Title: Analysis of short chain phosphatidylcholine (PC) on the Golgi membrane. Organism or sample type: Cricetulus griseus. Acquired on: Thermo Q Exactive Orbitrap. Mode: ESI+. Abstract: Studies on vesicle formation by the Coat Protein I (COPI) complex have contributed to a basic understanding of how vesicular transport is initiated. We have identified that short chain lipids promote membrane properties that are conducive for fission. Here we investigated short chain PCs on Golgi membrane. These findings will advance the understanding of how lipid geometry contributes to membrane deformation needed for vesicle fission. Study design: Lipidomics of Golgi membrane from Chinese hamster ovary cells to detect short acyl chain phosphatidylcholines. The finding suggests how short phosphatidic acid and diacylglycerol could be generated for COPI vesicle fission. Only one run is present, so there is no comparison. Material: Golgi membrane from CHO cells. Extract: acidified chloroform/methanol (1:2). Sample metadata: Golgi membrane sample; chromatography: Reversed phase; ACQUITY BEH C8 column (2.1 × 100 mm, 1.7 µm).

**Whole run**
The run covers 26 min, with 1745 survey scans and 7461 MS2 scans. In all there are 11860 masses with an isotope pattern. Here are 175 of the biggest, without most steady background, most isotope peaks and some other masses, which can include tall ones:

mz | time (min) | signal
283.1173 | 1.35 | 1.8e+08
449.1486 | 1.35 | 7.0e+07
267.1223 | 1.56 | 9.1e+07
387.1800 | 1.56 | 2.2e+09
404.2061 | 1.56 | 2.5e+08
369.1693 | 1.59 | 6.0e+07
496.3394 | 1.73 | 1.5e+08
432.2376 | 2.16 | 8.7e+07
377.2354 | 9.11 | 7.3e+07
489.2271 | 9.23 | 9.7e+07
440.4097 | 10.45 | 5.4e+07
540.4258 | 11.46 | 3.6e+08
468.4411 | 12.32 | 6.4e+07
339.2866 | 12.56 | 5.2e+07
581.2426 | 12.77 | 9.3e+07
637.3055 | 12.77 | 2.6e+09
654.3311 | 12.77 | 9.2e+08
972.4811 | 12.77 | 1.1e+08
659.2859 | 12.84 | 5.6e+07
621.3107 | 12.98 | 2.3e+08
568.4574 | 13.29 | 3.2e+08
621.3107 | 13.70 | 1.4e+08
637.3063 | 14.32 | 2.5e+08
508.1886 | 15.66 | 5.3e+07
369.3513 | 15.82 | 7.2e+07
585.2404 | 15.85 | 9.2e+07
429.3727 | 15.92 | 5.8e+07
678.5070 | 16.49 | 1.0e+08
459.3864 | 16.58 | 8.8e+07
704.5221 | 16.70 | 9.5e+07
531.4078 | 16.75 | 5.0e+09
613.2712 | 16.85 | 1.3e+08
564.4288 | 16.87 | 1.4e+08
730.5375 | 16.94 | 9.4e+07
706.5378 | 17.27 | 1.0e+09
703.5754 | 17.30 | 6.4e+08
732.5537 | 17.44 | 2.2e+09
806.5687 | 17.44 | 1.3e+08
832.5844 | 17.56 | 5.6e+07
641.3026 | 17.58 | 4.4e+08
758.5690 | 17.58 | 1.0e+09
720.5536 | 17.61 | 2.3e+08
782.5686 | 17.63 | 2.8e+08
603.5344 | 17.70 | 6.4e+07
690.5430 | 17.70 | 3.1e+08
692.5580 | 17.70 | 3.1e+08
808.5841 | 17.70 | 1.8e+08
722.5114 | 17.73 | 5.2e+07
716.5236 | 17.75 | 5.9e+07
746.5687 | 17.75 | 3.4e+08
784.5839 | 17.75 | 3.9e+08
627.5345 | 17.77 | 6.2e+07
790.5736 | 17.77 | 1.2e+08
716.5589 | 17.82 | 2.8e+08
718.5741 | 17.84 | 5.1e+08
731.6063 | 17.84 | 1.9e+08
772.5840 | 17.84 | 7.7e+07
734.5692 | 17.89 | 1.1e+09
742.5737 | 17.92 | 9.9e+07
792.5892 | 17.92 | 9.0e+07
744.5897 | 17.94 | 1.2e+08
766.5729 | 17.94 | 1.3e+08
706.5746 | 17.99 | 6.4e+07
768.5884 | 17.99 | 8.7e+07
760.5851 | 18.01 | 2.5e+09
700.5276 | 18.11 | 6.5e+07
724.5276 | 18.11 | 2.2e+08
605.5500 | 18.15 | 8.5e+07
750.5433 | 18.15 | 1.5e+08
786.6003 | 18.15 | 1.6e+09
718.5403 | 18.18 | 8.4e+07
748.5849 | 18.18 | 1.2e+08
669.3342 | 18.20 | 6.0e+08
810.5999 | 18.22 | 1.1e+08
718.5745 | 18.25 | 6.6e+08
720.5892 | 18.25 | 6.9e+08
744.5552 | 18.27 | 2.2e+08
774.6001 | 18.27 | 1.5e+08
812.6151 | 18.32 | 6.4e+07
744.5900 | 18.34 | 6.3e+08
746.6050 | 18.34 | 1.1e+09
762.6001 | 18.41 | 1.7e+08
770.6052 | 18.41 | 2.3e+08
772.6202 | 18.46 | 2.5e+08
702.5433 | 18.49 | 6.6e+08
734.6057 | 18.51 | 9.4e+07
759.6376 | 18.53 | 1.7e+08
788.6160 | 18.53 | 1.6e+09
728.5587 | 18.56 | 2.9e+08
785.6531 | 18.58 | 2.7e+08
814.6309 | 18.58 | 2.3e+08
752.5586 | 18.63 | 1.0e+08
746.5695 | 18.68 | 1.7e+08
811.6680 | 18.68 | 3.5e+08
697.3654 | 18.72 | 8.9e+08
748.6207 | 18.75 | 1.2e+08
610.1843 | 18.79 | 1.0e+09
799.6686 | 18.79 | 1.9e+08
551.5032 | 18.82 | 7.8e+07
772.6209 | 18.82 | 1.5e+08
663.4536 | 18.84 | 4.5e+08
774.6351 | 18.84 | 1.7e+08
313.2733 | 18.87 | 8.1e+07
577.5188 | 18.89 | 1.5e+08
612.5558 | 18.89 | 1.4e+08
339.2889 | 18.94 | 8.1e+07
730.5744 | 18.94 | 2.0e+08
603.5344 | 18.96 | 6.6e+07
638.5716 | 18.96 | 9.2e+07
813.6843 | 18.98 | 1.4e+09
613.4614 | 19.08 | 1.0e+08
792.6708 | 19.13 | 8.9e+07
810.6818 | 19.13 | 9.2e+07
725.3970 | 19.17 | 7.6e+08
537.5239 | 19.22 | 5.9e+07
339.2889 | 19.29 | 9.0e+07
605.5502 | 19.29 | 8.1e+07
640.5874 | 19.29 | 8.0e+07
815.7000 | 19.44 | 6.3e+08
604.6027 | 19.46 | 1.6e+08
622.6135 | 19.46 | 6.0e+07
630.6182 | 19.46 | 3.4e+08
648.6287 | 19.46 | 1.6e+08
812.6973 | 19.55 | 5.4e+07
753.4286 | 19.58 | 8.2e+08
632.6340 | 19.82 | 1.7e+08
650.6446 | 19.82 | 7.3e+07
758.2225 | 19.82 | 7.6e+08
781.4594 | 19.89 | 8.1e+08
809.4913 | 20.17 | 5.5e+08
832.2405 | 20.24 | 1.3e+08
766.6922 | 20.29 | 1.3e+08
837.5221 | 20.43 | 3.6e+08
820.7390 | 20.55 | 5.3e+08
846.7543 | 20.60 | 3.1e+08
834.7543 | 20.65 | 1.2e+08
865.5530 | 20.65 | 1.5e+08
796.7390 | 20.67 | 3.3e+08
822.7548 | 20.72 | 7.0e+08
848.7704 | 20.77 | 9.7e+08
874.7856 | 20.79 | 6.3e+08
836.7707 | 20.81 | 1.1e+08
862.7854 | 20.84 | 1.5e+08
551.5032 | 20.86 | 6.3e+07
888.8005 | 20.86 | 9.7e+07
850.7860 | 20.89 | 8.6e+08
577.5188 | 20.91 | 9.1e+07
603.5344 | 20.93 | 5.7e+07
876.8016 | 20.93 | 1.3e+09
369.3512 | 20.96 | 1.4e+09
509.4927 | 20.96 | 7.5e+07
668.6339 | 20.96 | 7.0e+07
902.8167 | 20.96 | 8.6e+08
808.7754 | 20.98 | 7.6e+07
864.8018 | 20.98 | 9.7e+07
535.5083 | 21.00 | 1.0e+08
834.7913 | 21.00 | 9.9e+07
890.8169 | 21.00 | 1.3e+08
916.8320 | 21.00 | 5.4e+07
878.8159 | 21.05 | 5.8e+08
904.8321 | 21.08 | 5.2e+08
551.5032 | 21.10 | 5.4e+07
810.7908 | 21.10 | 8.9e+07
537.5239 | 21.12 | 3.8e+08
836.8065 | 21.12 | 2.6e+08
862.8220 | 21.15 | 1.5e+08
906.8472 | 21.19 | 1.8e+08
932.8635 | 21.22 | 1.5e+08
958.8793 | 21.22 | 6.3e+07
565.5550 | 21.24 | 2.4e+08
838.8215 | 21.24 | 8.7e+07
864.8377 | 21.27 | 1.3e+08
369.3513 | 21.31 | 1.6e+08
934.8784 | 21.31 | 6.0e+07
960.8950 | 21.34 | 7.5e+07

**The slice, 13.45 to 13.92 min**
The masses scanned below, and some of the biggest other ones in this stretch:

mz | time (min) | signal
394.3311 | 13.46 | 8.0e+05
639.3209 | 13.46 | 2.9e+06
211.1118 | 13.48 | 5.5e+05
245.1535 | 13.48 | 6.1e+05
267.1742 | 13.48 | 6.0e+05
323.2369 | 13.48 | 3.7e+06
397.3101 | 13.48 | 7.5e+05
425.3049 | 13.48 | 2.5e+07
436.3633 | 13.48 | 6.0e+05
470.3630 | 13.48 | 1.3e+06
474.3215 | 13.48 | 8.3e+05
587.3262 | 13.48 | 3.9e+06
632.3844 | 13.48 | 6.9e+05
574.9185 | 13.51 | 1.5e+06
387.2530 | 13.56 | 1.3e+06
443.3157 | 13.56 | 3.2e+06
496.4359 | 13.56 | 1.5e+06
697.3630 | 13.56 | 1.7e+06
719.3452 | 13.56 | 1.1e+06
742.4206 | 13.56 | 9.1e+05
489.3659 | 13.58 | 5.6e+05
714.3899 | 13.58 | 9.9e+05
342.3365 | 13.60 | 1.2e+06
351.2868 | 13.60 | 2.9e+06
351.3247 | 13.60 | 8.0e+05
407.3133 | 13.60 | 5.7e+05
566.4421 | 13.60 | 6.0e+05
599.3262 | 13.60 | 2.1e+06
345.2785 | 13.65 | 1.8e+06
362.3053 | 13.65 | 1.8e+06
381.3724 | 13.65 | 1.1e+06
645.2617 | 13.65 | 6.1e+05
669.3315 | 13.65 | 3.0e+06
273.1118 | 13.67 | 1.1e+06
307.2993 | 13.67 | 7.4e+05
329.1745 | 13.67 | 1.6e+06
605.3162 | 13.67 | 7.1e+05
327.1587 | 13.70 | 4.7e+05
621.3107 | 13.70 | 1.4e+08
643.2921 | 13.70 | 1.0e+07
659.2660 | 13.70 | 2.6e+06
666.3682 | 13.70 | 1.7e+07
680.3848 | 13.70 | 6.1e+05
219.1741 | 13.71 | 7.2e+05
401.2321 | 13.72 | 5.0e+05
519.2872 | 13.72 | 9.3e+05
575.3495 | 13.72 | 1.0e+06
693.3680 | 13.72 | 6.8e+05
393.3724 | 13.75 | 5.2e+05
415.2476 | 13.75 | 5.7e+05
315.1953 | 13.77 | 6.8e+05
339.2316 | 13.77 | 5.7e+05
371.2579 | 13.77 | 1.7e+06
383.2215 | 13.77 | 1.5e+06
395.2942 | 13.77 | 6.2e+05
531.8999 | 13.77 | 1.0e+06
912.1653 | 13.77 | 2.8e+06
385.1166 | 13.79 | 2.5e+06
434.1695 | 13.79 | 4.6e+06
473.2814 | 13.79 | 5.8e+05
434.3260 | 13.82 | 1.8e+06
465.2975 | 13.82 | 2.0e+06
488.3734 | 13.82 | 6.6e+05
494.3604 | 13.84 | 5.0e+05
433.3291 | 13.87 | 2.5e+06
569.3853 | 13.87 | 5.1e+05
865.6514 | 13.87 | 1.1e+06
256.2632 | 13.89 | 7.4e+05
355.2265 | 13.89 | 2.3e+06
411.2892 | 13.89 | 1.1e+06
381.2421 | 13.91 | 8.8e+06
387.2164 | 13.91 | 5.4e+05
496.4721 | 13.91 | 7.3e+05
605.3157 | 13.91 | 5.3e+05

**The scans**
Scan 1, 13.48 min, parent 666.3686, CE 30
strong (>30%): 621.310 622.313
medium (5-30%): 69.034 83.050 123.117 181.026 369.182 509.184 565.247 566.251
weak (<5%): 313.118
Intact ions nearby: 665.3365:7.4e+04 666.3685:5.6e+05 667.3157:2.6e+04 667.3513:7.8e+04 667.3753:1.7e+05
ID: By mass alone: 83.050 C5H7O+, 69.034 C4H5O+.

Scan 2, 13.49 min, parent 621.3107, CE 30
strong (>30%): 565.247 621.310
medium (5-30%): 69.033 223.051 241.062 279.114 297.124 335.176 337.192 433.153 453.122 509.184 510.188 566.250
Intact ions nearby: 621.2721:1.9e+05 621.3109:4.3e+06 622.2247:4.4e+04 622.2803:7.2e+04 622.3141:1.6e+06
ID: Ion formula C33H51O7P2+; adduct and structure open. A better scan would help confirm this.

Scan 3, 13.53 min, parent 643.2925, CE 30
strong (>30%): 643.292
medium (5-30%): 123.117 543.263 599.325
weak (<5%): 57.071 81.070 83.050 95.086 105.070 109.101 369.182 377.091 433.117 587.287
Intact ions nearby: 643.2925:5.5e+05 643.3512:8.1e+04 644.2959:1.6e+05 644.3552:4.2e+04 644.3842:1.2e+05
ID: Comes out with scan 2, and the two masses fit one molecule, C33H50O7P2, as [M+H]+ there and [M+Na]+ here. Going by this scan only: By mass alone: 109.101 C8H13+, 105.070 C8H9+, 95.086 C7H11+, 83.050 C5H7O+, 81.070 C6H9+.

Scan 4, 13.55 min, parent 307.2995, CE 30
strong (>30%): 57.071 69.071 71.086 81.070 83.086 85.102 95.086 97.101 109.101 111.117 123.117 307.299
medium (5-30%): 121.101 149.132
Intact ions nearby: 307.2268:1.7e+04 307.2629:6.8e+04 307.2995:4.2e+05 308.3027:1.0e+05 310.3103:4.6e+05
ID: Ion formula C21H39O+; adduct and structure open. Confidence 0.99.
Fragment ions: m/z 307.299 precursor; m/z 149.132 C11H17+; m/z 121.101 C9H13+; m/z 111.117 C8H15+; m/z 109.101 C8H13+; m/z 97.101 C7H13+; m/z 95.086 C7H11+; m/z 85.102 C6H13+; m/z 83.086 C6H11+; m/z 81.070 C6H9+; m/z 71.086 C5H11+; m/z 69.071 C5H9+; m/z 57.071 C4H9+

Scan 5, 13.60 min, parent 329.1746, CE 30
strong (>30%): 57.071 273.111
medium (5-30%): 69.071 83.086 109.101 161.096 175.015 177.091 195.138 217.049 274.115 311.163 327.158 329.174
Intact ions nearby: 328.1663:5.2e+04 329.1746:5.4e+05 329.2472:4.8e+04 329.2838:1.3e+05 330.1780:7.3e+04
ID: C20H25O4+; most likely C20H24O4 as [M+H]+. No structure assigned. Confidence 0.87.
Chance of each structure for C20H24O4 [M+H]+: 3,7-ditert-butylnaphthalene-1,5-dicarboxylic acid, CC(C)(C)c1cc(C(=O)O)c2cc(C(C)(C)C)cc(C(=O)O)c2c1 0.09; CC(C)(C)C1=CC(=O)C(c2cc(O)c(C(C)(C)C)cc2O)=CC1=O 0.03; none of these 0.88
Fragment ions: m/z 329.174 precursor; m/z 217.049 C12H9O4+; m/z 195.138 C12H19O2+; m/z 177.091 C11H13O2+; m/z 161.096 C11H13O+; m/z 109.101 C8H13+; m/z 83.086 C6H11+; m/z 69.071 C5H9+; m/z 57.071 C4H9+

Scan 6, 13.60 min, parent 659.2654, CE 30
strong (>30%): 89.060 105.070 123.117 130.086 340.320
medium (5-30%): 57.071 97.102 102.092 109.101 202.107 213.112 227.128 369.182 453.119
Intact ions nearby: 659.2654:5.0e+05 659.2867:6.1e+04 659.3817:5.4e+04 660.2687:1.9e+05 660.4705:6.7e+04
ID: Appears at about the same time as scan 2, and together they fit one molecule, C33H50O7P2, as [M+H]+ there and [M+K]+ here. The ion is then C33H50KO7P2+.
Fragment ions: m/z 227.128 C12H19O4+; m/z 213.112 C11H17O4+; m/z 109.101 C8H13+; m/z 105.070 C8H9+; m/z 97.102 C7H13+; m/z 57.071 C4H9+

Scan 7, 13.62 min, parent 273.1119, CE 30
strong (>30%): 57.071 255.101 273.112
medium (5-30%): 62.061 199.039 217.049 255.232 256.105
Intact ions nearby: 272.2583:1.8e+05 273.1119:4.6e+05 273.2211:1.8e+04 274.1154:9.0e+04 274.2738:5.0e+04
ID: Ion formula C16H17O4+; adduct and structure open. Confidence 0.97.
Chance of each structure for C16H16O4 [M+H]+: 4-tert-butylnaphthalene-2,6-dicarboxylic acid, CC(C)(C)c1cc(C(=O)O)cc2ccc(C(=O)O)cc12 0.11; 6-tert-butylnaphthalene-2,3-dicarboxylic acid, CC(C)(C)c1ccc2cc(C(=O)O)c(C(=O)O)cc2c1 0.04; 3-tert-butylnaphthalene-1,8-dicarboxylic acid, CC(C)(C)c1cc(C(=O)O)c2c(C(=O)O)cccc2c1 0.03; none of these 0.82
Fragment ions: m/z 273.112 precursor; m/z 255.101 C16H15O3+ (H2O lost); m/z 217.049 C12H9O4+ (C4H8 lost); m/z 199.039 C12H7O3+ (C4H10O lost); m/z 57.071 C4H9+

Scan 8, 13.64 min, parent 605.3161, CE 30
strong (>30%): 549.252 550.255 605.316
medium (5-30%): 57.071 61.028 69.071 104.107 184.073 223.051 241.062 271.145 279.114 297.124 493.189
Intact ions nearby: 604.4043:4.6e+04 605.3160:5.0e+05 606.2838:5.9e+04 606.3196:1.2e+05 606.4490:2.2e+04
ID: [M+H]+ of C33H50O6P2, probably Bis (2,4-di-tert-butylphenyl) pentaerythritol diphosphite, CC(C)(C)c1ccc(OP2OCC3(CO2)COP(Oc2ccc(C(C)(C)C)cc2C(C)(C)C)OC3)c(C(C)(C)C)c1. Confidence 0.79.
Chance of each structure for C33H50O6P2 [M+H]+: Bis (2,4-di-tert-butylphenyl) pentaerythritol diphosphite, CC(C)(C)c1ccc(OP2OCC3(CO2)COP(Oc2ccc(C(C)(C)C)cc2C(C)(C)C)OC3)c(C(C)(C)C)c1 0.79; none of these 0.21
Fragment ions: m/z 605.316 precursor; m/z 549.252 C29H43O6P2+ (C4H8 lost); m/z 223.051 C11H12O3P+; m/z 69.071 C5H9+; m/z 61.028 C2H5O2+; m/z 57.071 C4H9+ from *C(C)(C)C

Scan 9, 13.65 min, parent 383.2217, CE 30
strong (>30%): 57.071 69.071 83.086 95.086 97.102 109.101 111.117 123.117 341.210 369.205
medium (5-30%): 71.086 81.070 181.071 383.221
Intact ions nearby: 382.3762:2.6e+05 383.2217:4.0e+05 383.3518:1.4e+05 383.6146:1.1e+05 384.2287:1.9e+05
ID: Tentative composition C24H31O4+. Confidence 0.83. The spectrum may be mixed.
Fragment ions: m/z 383.221 precursor; m/z 111.117 C8H15+; m/z 109.101 C8H13+; m/z 97.102 C7H13+; m/z 95.086 C7H11+; m/z 83.086 C6H11+; m/z 81.070 C6H9+; m/z 71.086 C5H11+; m/z 69.071 C5H9+; m/z 57.071 C4H9+

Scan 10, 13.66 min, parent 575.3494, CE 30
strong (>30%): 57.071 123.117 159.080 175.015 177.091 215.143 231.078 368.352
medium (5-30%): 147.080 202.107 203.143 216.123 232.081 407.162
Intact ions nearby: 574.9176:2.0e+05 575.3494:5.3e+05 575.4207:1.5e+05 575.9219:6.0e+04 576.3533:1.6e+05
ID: Candidate ion formulas, none certain: C27H53N4O5P2+ 0.24.

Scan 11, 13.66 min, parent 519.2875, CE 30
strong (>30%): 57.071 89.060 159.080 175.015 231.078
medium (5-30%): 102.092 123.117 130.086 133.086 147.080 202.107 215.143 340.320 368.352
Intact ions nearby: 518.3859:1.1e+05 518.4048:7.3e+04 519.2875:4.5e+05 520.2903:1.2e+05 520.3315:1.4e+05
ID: By mass alone: 133.086 C6H13O3+, 130.086 C6H12NO2+, 102.092 C5H12NO+, 89.060 C4H9O2+. Commonly read as 133.086 (polyethylene glycol unit), 89.060 (polyethylene glycol unit), though other structures fit.

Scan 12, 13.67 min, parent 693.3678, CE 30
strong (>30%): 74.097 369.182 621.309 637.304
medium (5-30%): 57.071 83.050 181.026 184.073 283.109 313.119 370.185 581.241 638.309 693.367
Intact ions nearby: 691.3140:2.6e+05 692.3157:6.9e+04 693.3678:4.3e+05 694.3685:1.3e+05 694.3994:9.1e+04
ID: By mass alone: 83.050 C5H7O+, 74.097 C4H12N+.

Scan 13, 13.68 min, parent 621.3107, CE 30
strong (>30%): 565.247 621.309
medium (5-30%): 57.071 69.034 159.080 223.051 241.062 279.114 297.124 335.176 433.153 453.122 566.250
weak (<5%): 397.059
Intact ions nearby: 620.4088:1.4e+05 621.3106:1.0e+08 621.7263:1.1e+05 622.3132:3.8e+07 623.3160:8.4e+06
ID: C33H51O7P2+; most likely C33H50O7P2 as [M+H]+. No structure assigned. Confidence 0.70.
Chance of each structure for C33H50O7P2 [M+H]+: CC(C)(C)c1ccc(OP2OCC3(CO2)COP(=O)(Oc2ccc(C(C)(C)C)cc2C(C)(C)C)OC3)c(C(C)(C)C)c1 0.11; CC(C)(C)c1ccc(OP2(=O)OCC3(CO2)COP(=O)(c2ccc(C(C)(C)C)cc2C(C)(C)C)OC3)c(C(C)(C)C)c1 (in silico) 0.03; none of these 0.86
Fragment ions: m/z 621.309 precursor; m/z 565.247 C29H43O7P2+ (C4H8 lost); m/z 453.122 C21H27O7P2+; m/z 335.176 C12H33O6P2+; m/z 241.062 C11H14O4P+; m/z 223.051 C11H12O3P+; m/z 159.080 C11H11O+; m/z 69.034 C4H5O+; m/z 57.071 C4H9+

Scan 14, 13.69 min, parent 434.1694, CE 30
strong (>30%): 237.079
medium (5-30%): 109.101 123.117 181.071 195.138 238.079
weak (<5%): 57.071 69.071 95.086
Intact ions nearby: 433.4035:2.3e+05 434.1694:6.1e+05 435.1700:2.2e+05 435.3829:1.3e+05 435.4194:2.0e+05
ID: By mass alone: 109.101 C8H13+.

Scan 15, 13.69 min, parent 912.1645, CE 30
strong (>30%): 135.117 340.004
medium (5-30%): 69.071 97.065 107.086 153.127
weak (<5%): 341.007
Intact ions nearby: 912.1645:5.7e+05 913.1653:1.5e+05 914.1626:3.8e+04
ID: Tentatively 3-Hydroxy-3-methylglutaryl-CoA, CC(O)(CC(=O)O)CC(=O)SCCNC(=O)CCNC(=O)C(O)C(C)(C)COP(=O)(O)OP(=O)(O)OCC1OC(n2cnc3c(N)ncnc32)C(O)C1OP(=O)(O)O or a related isomer (C27H44N7O20P3S, [M+H]+). Confidence 0.52.
Chance of each structure for C27H44N7O20P3S [M+H]+: 3-Hydroxy-3-methylglutaryl-CoA, CC(O)(CC(=O)O)CC(=O)SCCNC(=O)CCNC(=O)C(O)C(C)(C)COP(=O)(O)OP(=O)(O)OCC1OC(n2cnc3c(N)ncnc32)C(O)C1OP(=O)(O)O 0.37; none of these 0.63
Fragment ions: m/z 135.117 C10H15+; m/z 107.086 C8H11+; m/z 97.065 C6H9O+; m/z 69.071 C5H9+

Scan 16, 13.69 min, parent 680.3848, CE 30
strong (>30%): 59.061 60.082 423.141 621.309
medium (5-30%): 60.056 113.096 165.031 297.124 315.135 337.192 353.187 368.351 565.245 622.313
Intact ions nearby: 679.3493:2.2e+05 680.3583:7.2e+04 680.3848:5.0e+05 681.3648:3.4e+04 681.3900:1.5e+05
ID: By mass alone: 113.096 C7H13O+.

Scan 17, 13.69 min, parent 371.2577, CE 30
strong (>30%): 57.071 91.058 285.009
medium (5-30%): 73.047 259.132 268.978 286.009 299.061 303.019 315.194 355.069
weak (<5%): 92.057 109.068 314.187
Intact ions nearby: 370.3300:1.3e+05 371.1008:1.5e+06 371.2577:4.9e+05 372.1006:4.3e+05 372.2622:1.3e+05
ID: Reads as siloxane background ion. Confidence 0.95. The spectrum may be mixed.

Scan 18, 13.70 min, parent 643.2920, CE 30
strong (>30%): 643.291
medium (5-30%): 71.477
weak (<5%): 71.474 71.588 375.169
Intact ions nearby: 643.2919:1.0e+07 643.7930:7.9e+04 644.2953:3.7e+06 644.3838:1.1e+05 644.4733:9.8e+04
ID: Elutes with scan 13, and the two masses fit one molecule, C33H50O7P2, as [M+H]+ there and [M+Na]+ here. So this ion is probably C33H50NaO7P2+.

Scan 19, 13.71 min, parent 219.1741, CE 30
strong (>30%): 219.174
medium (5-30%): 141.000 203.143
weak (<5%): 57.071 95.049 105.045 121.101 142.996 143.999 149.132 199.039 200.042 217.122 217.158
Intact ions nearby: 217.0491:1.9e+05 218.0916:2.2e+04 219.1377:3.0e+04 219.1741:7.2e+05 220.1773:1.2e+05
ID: Tentative composition C15H23O+.

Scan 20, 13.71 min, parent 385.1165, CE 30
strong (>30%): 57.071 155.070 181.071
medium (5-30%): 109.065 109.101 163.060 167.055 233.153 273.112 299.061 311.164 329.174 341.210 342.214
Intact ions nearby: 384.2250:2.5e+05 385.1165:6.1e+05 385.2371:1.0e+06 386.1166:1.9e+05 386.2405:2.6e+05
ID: By mass alone: 109.101 C8H13+, 109.065 C7H9O+. The spectrum may be mixed.

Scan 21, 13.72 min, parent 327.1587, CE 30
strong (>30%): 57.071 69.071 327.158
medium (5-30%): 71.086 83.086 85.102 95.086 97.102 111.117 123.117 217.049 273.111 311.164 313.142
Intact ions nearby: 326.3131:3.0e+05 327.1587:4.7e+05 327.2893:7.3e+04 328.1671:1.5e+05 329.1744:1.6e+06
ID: Tentative composition C20H23O4+. Confidence 0.83.
Fragment ions: m/z 327.158 precursor; m/z 217.049 C12H9O4+; m/z 111.117 C8H15+; m/z 97.102 C7H13+; m/z 95.086 C7H11+; m/z 85.102 C6H13+; m/z 83.086 C6H11+; m/z 71.086 C5H11+; m/z 69.071 C5H9+; m/z 57.071 C4H9+

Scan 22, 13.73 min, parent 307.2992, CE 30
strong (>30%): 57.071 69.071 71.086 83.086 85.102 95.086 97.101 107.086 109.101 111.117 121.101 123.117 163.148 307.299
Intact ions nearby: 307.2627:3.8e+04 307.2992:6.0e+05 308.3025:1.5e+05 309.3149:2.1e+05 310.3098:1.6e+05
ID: Ion formula C21H39O+; adduct and structure open. Confidence 0.99.
Fragment ions: m/z 307.299 precursor; m/z 163.148 C12H19+; m/z 121.101 C9H13+; m/z 111.117 C8H15+; m/z 109.101 C8H13+; m/z 107.086 C8H11+; m/z 97.101 C7H13+; m/z 95.086 C7H11+; m/z 85.102 C6H13+; m/z 83.086 C6H11+; m/z 71.086 C5H11+; m/z 69.071 C5H9+; m/z 57.071 C4H9+

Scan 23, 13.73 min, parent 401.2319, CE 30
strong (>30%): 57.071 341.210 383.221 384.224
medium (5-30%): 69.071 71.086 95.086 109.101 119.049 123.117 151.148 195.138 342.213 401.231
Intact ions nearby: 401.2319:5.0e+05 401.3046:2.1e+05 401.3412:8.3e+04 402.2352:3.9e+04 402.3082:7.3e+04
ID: Tentative composition C24H33O5+. The call may need more than this one scan. Confidence 0.73.
Fragment ions: m/z 401.231 precursor; m/z 195.138 C12H19O2+; m/z 151.148 C11H19+; m/z 119.049 C8H7O+; m/z 109.101 C8H13+; m/z 95.086 C7H11+; m/z 71.086 C5H11+; m/z 69.071 C5H9+; m/z 57.071 C4H9+

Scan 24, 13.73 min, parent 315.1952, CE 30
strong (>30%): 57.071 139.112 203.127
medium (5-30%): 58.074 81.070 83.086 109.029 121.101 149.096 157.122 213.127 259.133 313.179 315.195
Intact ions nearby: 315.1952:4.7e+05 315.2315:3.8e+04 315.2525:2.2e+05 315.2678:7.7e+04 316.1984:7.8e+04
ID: Tentative composition C20H27O3+. The call may need more than this one scan. Confidence 0.80.
Fragment ions: m/z 315.195 precursor; m/z 259.133 C16H19O3+ (C4H8 lost); m/z 157.122 C9H17O2+; m/z 149.096 C10H13O+; m/z 139.112 C9H15O+; m/z 121.101 C9H13+; m/z 109.029 C6H5O2+; m/z 83.086 C6H11+; m/z 81.070 C6H9+; m/z 57.071 C4H9+

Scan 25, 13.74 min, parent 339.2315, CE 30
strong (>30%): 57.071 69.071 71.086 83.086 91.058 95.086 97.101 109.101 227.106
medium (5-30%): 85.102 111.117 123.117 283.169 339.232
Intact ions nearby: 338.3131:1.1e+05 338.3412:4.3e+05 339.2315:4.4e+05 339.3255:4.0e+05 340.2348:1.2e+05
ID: Tentative composition C23H31O2+. May be an in-source fragment. Confidence 0.84. The spectrum may be mixed.
Fragment ions: m/z 339.232 precursor; m/z 283.169 C19H23O2+ (C4H8 lost); m/z 227.106 C15H15O2+; m/z 111.117 C8H15+; m/z 109.101 C8H13+; m/z 97.101 C7H13+; m/z 95.086 C7H11+; m/z 85.102 C6H13+; m/z 83.086 C6H11+; m/z 71.086 C5H11+; m/z 69.071 C5H9+; m/z 57.071 C4H9+

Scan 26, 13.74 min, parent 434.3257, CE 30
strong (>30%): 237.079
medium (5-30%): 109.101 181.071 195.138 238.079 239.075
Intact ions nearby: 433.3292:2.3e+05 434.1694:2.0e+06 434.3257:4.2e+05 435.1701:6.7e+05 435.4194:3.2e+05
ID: Candidate ion formulas, none certain: C26H44NO4+ 0.86. If C26H44NO4+: fragment formulas: 195.138 C12H19O2+, 109.101 C8H13+. The spectrum may be mixed.

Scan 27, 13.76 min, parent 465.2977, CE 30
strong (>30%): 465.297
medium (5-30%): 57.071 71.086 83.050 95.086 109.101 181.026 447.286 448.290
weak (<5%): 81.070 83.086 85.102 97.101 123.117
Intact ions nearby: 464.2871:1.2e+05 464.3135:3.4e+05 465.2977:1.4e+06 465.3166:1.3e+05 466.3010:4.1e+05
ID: By mass alone: 109.101 C8H13+, 97.101 C7H13+, 95.086 C7H11+, 85.102 C6H13+, 83.086 C6H11+, 83.050 C5H7O+, 81.070 C6H9+, 71.086 C5H11+.

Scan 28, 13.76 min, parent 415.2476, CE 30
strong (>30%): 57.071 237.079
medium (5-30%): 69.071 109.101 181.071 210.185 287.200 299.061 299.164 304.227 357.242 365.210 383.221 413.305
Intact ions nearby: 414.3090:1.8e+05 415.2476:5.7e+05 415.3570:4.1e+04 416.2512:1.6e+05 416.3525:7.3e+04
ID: Tentative composition C25H35O5+. Much of the strong signal is not assigned to this ion.

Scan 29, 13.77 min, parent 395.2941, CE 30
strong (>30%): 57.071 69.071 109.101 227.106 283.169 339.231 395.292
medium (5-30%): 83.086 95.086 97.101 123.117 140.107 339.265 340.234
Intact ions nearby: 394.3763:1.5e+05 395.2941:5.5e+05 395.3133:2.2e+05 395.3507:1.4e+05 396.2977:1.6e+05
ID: Tentative composition C27H39O2+. Confidence 0.59.
Fragment ions: m/z 395.292 precursor; m/z 227.106 C15H15O2+; m/z 109.101 C8H13+; m/z 97.101 C7H13+; m/z 95.086 C7H11+; m/z 83.086 C6H11+; m/z 69.071 C5H9+; m/z 57.071 C4H9+

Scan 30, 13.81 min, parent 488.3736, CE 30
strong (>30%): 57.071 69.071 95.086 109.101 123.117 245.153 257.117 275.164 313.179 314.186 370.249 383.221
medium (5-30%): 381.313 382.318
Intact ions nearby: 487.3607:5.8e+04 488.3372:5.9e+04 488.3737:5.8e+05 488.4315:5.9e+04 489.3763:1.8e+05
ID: Tentative composition C30H50NO4+. Confidence 0.85.
Fragment ions: m/z 275.164 C17H23O3+; m/z 109.101 C8H13+; m/z 95.086 C7H11+; m/z 69.071 C5H9+; m/z 57.071 C4H9+

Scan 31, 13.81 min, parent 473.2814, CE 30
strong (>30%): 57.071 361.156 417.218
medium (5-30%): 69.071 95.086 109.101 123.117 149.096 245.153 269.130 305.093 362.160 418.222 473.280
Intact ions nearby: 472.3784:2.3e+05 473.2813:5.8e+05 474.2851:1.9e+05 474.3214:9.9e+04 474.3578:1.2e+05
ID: By mass alone: 109.101 C8H13+, 95.086 C7H11+, 69.071 C5H9+.

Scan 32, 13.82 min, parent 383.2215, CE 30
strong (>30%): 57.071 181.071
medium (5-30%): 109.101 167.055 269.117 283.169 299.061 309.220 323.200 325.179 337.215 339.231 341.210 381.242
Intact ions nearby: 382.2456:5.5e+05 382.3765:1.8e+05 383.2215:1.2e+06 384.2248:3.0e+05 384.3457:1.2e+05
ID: Tentative composition C24H31O4+.

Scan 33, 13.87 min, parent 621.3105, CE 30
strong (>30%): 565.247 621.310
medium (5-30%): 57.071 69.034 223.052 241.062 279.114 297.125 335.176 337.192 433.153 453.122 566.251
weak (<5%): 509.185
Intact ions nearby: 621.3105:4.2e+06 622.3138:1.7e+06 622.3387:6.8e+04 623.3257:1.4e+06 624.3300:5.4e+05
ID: Tentative composition C33H51O7P2+. Confidence 0.72.
Chance of each structure for C33H50O7P2 [M+H]+: CC(C)(C)c1ccc(OP2OCC3(CO2)COP(=O)(Oc2ccc(C(C)(C)C)cc2C(C)(C)C)OC3)c(C(C)(C)C)c1 0.11; CC(C)(C)c1ccc(OP2(=O)OCC3(CO2)COP(=O)(c2ccc(C(C)(C)C)cc2C(C)(C)C)OC3)c(C(C)(C)C)c1 (in silico) 0.03; none of these 0.86
Fragment ions: m/z 621.310 precursor; m/z 565.247 C29H43O7P2+ (C4H8 lost); m/z 509.185 C25H35O7P2+; m/z 433.153 C19H31O7P2+; m/z 335.176 C12H33O6P2+; m/z 297.125 C15H22O4P+; m/z 279.114 C15H20O3P+; m/z 223.052 C11H12O3P+; m/z 69.034 C4H5O+; m/z 57.071 C4H9+

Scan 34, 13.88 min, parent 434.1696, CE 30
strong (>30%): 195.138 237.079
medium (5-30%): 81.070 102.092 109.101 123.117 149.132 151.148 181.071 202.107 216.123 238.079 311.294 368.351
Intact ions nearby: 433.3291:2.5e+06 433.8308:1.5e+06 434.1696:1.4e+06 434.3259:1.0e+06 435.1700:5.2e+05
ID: By mass alone: 151.148 C11H19+, 149.132 C11H17+, 109.101 C8H13+, 102.092 C5H12NO+, 81.070 C6H9+. The spectrum may be mixed.

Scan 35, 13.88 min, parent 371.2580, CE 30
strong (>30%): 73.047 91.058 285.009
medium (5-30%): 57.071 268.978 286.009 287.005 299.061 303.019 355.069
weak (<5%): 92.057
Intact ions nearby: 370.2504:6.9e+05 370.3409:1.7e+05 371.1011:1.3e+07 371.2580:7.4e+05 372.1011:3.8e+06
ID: Reads as siloxane background ion. Confidence 0.95. The spectrum may be mixed.

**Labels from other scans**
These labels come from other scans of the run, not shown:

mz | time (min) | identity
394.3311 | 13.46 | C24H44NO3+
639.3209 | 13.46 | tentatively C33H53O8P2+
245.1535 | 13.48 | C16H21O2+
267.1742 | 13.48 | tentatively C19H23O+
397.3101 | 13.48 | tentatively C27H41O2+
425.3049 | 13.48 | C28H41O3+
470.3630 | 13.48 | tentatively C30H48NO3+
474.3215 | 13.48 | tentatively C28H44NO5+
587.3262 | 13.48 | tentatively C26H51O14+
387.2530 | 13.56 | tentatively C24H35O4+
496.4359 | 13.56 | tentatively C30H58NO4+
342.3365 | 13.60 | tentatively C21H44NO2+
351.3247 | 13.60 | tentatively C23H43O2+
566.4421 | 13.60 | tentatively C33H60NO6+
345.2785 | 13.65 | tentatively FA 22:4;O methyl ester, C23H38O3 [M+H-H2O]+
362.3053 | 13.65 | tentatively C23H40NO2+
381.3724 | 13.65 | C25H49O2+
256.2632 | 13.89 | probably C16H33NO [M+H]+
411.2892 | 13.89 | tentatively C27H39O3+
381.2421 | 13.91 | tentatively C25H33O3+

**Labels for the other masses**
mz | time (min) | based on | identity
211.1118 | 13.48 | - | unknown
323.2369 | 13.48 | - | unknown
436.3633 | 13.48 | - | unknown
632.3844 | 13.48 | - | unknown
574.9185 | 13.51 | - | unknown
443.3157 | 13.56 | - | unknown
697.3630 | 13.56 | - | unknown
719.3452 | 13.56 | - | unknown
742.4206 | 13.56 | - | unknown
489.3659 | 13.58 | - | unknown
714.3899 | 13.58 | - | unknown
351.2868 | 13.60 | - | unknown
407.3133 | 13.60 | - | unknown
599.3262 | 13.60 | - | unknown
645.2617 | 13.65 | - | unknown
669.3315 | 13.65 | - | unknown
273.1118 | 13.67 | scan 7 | C16H17O4+
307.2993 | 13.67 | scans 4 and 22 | C21H39O+
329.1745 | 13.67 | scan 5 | probably C20H24O4 [M+H]+
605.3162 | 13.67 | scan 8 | likely Bis (2,4-di-tert-butylphenyl) pentaerythritol diphosphite, C33H50O6P2 [M+H]+, usually a lab contaminant
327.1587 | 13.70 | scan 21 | tentatively C20H23O4+
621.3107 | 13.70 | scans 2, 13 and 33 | probably C33H50O7P2 [M+H]+
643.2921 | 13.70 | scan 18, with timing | probably [M+Na]+ of the molecule that gives 621.3107 (C33H50O7P2)
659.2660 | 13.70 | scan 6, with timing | probably [M+K]+ of the molecule that gives 621.3107 (C33H50O7P2)
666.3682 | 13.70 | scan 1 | unknown
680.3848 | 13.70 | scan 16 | unknown
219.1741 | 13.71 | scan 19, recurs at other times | tentatively C15H23O+ (perhaps background, or a peak's tail)
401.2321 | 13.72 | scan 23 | tentatively C24H33O5+
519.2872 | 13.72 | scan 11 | unknown
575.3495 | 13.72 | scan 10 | unknown
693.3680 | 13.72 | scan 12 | unknown
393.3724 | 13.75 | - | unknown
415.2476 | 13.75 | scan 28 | tentatively C25H35O5+ (the spectrum may be mixed)
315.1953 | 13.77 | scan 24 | tentatively C20H27O3+
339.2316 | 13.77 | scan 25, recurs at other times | tentatively C23H31O2+ (the spectrum may be mixed) (perhaps background, or a peak's tail)
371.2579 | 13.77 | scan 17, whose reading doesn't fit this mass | unknown
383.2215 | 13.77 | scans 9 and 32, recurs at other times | tentatively C24H31O4+ (the spectrum may be mixed) (perhaps background, or a peak's tail)
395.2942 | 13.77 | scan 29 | tentatively C27H39O2+
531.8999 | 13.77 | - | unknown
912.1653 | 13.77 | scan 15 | tentatively 3-Hydroxy-3-methylglutaryl-CoA or an isomer, C27H44N7O20P3S [M+H]+
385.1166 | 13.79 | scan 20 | unknown
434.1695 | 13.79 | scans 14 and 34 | unknown
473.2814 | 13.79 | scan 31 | unknown
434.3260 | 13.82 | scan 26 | unknown
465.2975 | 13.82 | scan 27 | unknown
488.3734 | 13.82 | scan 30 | tentatively C30H50NO4+
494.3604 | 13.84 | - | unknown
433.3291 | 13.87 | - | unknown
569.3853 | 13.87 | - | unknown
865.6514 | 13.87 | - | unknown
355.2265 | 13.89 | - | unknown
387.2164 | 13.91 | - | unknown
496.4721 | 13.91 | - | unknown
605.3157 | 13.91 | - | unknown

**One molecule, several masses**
- At 13.70 min, 3 masses probably come from one molecule, C33H50O7P2: 621.3107 [M+H]+, 643.2921 [M+Na]+ and 659.2660 [M+K]+.